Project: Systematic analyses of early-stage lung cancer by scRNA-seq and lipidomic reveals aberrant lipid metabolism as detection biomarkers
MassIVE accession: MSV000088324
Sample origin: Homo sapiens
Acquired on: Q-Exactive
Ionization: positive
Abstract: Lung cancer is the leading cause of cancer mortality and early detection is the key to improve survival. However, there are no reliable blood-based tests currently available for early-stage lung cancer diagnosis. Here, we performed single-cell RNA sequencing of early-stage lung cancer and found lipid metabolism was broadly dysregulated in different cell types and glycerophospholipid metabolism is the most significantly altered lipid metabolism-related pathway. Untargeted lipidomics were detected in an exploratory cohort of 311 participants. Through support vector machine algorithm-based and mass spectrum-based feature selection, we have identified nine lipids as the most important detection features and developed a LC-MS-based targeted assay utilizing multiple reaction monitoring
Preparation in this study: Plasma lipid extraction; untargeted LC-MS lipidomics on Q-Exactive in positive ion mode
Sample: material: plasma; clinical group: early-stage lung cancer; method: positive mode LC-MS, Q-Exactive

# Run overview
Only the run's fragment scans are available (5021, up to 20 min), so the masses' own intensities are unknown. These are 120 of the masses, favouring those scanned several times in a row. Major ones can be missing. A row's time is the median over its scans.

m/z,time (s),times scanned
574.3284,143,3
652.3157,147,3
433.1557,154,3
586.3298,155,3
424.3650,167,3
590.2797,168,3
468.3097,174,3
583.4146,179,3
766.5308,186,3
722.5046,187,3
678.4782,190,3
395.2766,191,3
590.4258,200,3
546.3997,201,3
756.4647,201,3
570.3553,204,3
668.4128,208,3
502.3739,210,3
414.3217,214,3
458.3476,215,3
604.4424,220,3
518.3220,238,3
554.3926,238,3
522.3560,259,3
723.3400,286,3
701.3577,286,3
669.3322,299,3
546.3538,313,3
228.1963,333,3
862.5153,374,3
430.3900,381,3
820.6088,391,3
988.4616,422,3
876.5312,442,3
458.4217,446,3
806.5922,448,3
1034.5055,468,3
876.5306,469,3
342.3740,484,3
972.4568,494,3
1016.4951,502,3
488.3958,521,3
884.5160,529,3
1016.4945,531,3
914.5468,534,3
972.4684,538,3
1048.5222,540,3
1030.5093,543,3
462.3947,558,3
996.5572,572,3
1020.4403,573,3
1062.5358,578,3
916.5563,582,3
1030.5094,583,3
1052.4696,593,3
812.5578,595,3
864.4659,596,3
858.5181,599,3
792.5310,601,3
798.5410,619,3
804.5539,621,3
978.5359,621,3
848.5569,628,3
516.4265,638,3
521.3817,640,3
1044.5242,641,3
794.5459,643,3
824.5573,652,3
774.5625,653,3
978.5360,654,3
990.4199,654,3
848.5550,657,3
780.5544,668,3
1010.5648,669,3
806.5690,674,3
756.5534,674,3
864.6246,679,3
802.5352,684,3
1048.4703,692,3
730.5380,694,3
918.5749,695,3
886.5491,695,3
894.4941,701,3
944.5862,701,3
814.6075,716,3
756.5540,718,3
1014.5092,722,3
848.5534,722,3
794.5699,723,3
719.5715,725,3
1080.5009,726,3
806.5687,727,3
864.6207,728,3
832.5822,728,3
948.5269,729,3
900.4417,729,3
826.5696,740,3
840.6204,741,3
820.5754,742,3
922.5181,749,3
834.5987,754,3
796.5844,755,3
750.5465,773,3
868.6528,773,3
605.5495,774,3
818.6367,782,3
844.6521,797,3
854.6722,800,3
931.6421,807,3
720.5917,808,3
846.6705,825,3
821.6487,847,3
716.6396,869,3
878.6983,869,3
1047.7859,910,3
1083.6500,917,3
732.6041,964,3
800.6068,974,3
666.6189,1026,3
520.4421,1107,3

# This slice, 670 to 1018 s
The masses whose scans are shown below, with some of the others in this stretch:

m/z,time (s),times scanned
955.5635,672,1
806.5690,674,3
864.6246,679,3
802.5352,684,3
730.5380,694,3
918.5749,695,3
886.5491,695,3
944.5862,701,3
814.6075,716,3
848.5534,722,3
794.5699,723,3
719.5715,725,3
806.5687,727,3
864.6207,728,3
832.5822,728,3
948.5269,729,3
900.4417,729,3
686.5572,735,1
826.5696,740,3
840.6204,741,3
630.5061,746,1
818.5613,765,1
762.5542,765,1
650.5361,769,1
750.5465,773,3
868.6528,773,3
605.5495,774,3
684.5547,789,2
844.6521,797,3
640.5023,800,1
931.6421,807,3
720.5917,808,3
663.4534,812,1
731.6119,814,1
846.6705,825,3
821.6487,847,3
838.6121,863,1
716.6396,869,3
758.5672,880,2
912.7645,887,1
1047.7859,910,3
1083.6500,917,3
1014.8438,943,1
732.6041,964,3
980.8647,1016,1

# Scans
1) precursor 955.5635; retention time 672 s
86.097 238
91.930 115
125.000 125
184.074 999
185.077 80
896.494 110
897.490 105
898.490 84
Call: Neutral losses: C3H9N to 896.494. Low-mass fragments fit 86.097 C5H12N+.

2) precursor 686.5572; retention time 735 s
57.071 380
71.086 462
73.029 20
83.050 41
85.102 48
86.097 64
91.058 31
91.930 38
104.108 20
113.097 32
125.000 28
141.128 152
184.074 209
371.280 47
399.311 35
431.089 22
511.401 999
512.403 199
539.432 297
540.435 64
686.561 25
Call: Likely formula C39H72O8 ([M+NH4]+, ion C39H76NO8+).
Chance of each structure for C39H72O8 [M+NH4]+: CCCCCCCCC(=O)OCC(COC(=O)CCCCCC)(COC(=O)CCCCCCCC)COC(=O)CCCCCCCC (in silico), p=0.13 | not listed, p=0.87
Fragment ions: 686.561: precursor | 539.432: C32H59O6+ | 511.401: C30H55O6+ | 371.280: C21H39O5+ | 141.128: C9H17O+ | 85.102: C6H13+ | 83.050: C5H7O+ | 71.086: C5H11+ | 57.071: C4H9+

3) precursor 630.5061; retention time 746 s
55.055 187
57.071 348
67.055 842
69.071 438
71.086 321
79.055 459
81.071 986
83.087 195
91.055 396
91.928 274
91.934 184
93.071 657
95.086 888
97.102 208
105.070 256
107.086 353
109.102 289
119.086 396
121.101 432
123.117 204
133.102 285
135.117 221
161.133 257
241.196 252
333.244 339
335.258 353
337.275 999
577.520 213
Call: Ion formula C39H68NO5+; adduct and structure open. Likely class: Glycerolipids.
Fragment ions: 337.275: C21H37O3+ | 335.258: C21H35O3+ | 333.244: C21H33O3+ | 241.196: C18H25+ | 161.133: C12H17+ | 135.117: C10H15+ | 133.102: C10H13+ | 123.117: C9H15+ | 121.101: C9H13+ | 119.086: C9H11+ | 109.102: C8H13+ | 107.086: C8H11+ | 105.070: C8H9+ | 97.102: C7H13+ | 95.086: C7H11+ | 93.071: C7H9+ | 91.055: C7H7+ | 83.087: C6H11+ | 81.071: C6H9+ | 79.055: C6H7+ | 71.086: C5H11+ | 69.071: C5H9+ | 67.055: C5H7+ | 57.071: C4H9+ | 55.055: C4H7+

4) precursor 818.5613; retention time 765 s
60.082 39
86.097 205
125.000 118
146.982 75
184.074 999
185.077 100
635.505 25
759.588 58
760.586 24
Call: Best ion formula, uncertain: C45H82NNaO8P+. Likely class: Glycerophospholipids. Another ion of the same compound would help confirm this.
Fragment ions: 146.982: C2H5NaO4P+ | 86.097: C5H12N+

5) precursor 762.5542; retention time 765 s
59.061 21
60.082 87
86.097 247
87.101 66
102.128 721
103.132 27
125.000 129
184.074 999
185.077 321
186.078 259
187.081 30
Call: Low-mass fragments fit 102.128 C6H16N+, 86.097 C5H12N+, 60.082 C3H10N+.

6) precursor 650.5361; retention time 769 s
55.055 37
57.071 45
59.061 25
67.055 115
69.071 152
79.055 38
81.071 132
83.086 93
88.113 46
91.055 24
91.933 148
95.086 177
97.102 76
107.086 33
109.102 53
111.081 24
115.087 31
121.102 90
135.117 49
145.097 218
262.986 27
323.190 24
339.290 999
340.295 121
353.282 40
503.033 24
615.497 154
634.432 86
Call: Likely formula C39H68O6 ([M+NH4]+, ion C39H72NO6+). Likely class: Glycerolipids.
Fragment ions: 339.290: C21H39O3+ | 135.117: C10H15+ | 121.102: C9H13+ | 109.102: C8H13+ | 97.102: C7H13+ | 95.086: C7H11+ | 83.086: C6H11+ | 81.071: C6H9+ | 69.071: C5H9+ | 67.055: C5H7+ | 57.071: C4H9+

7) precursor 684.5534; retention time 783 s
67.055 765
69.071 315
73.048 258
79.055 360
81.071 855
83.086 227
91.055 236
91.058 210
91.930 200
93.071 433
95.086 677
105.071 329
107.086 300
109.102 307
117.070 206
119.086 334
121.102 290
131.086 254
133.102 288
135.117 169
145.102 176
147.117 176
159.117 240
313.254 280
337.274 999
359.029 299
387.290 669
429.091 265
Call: Likely formula C43H70O5 ([M+NH4]+, ion C43H74NO5+). Likely class: Glycerolipids.
Fragment ions: 387.290: C25H39O3+ | 337.274: C21H37O3+ | 313.254: C22H33O+ | 159.117: C12H15+ | 147.117: C11H15+ | 145.102: C11H13+ | 135.117: C10H15+ | 133.102: C10H13+ | 131.086: C10H11+ | 121.102: C9H13+ | 119.086: C9H11+ | 117.070: C9H9+ | 109.102: C8H13+ | 107.086: C8H11+ | 105.071: C8H9+ | 95.086: C7H11+ | 93.071: C7H9+ | 91.055: C7H7+ | 83.086: C6H11+ | 81.071: C6H9+ | 79.055: C6H7+ | 69.071: C5H9+ | 67.055: C5H7+

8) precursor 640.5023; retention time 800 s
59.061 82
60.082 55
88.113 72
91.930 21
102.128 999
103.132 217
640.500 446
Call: Low-mass fragments fit 102.128 C6H16N+, 88.113 C5H14N+, 60.082 C3H10N+, 59.061 C2H7N2+.

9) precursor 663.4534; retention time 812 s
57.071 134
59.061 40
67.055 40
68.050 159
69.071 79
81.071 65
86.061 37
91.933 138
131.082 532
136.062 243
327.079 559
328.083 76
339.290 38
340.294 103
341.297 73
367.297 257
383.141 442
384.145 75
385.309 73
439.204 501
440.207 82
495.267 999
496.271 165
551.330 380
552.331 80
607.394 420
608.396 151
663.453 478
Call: Ion formula C42H64O4P+; adduct and structure open. Likely class: Organic phosphoric acids and derivatives.
Fragment ions: 663.453: precursor | 607.394: C38H56O4P+ (loss of C4H8) | 551.330: C34H48O4P+ | 495.267: C30H40O4P+ | 439.204: C26H32O4P+ | 383.141: C22H24O4P+ | 367.297: C19H44O4P+ | 327.079: C18H16O4P+ | 81.071: C6H9+ | 69.071: C5H9+ | 67.055: C5H7+ | 57.071: C4H9+

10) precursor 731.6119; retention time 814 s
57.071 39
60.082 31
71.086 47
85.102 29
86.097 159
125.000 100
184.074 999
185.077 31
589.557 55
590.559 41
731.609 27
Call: Lipid SM 36:1;O2 (C41H84N2O6P, [M]+), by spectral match. Only the total of carbons and double bonds is known.
Fragment ions: 731.609: precursor | 184.074: C5H15NO4P+ | 125.000: C2H6O4P+ | 86.097: C5H12N+ | 60.082: C3H10N+

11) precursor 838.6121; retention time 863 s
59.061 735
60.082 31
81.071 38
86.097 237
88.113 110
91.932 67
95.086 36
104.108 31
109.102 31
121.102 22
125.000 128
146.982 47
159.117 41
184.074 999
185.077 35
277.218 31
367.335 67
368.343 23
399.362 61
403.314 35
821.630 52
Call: Low-mass fragments fit 88.113 C5H14N+, 86.097 C5H12N+, 59.061 C2H7N2+.

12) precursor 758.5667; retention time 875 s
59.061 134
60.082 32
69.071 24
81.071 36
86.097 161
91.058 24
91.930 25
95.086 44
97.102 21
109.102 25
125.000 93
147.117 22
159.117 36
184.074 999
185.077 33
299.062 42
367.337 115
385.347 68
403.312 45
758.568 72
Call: PC 34:2, C42H80NO8P, [M+H]+; phosphatidylcholine by its class-specific fragments. Only the total of carbons and double bonds is known.
Fragment ions: 758.568: precursor | 385.347: C27H45O+ | 367.337: C27H43+ | 184.074: C5H15NO4P+ | 125.000: C2H6O4P+ | 95.086: C7H11+ | 86.097: C5H12N+

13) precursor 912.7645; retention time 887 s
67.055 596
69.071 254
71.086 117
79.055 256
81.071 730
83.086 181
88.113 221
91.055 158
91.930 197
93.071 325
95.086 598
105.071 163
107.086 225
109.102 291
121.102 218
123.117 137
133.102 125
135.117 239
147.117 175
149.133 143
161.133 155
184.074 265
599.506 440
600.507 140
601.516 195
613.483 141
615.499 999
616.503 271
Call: Ion formula C57H102NO7+; adduct and structure open. Likely class: Glycerolipids.
Fragment ions: 615.499: C39H67O5+ | 613.483: C39H65O5+ | 599.506: C39H67O4+ | 161.133: C12H17+ | 149.133: C11H17+ | 147.117: C11H15+ | 135.117: C10H15+ | 133.102: C10H13+ | 123.117: C9H15+ | 121.102: C9H13+ | 109.102: C8H13+ | 107.086: C8H11+ | 105.071: C8H9+ | 95.086: C7H11+ | 93.071: C7H9+ | 91.055: C7H7+ | 83.086: C6H11+ | 81.071: C6H9+ | 79.055: C6H7+ | 71.086: C5H11+ | 69.071: C5H9+ | 67.055: C5H7+

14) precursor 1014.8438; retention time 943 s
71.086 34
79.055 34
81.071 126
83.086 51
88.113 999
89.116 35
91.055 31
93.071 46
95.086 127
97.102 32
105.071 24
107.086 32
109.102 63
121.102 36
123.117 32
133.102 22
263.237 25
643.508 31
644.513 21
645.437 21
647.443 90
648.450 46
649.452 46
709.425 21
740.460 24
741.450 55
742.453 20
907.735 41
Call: Low-mass fragments fit 109.102 C8H13+, 95.086 C7H11+, 88.113 C5H14N+, 83.086 C6H11+, 81.071 C6H9+.

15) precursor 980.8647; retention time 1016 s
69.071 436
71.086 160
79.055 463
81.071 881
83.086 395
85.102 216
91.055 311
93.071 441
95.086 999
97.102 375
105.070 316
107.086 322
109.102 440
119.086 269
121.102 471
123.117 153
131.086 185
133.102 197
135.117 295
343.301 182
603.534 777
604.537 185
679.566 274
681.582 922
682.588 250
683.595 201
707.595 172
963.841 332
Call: Lipid: TG 60:6 (C63H110O6, [M+NH4]+).
Fragment ions: 963.841: C63H111O6+ (loss of NH3) | 681.582: C45H77O4+ | 679.566: C45H75O4+ | 603.534: C39H71O4+ | 343.301: C24H39O+ | 135.117: C10H15+ | 133.102: C10H13+ | 131.086: C10H11+ | 123.117: C9H15+ | 121.102: C9H13+ | 119.086: C9H11+ | 109.102: C8H13+ | 107.086: C8H11+ | 105.070: C8H9+ | 97.102: C7H13+ | 95.086: C7H11+ | 93.071: C7H9+ | 91.055: C7H7+ | 85.102: C6H13+ | 83.086: C6H11+ | 81.071: C6H9+ | 79.055: C6H7+ | 71.086: C5H11+ | 69.071: C5H9+

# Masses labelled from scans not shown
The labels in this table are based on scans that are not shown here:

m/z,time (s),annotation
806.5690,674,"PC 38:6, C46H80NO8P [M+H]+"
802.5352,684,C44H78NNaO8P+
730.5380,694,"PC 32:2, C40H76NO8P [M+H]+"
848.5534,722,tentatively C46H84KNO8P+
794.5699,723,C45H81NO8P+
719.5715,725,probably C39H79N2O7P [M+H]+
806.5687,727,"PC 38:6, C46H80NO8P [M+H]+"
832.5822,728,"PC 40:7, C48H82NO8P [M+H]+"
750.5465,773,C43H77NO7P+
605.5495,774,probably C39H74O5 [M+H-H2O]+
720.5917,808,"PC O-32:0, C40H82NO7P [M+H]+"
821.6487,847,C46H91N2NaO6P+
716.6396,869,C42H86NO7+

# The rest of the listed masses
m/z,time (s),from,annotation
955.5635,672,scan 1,not assigned
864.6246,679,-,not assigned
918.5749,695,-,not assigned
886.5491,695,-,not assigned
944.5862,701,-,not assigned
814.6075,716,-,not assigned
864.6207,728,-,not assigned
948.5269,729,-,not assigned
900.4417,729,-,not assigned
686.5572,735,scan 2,probably C39H72O8 [M+NH4]+
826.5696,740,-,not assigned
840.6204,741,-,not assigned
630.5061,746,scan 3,C39H68NO5+
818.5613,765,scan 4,tentatively C45H82NNaO8P+
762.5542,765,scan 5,not assigned
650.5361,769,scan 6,probably C39H68O6 [M+NH4]+
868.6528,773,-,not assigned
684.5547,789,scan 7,probably C43H70O5 [M+NH4]+
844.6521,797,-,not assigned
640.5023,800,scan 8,not assigned
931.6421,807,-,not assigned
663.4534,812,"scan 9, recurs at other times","C42H64O4P+ (perhaps background, or a peak's tail)"
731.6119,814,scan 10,"putatively SM 36:1;O2, C41H84N2O6P [M]+"
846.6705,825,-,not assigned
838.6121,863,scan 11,not assigned
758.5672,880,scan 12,"PC 34:2, C42H80NO8P [M+H]+"
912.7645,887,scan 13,C57H102NO7+
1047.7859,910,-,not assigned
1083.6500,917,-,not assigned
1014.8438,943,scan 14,not assigned
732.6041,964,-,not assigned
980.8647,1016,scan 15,"TG 60:6, C63H110O6 [M+NH4]+"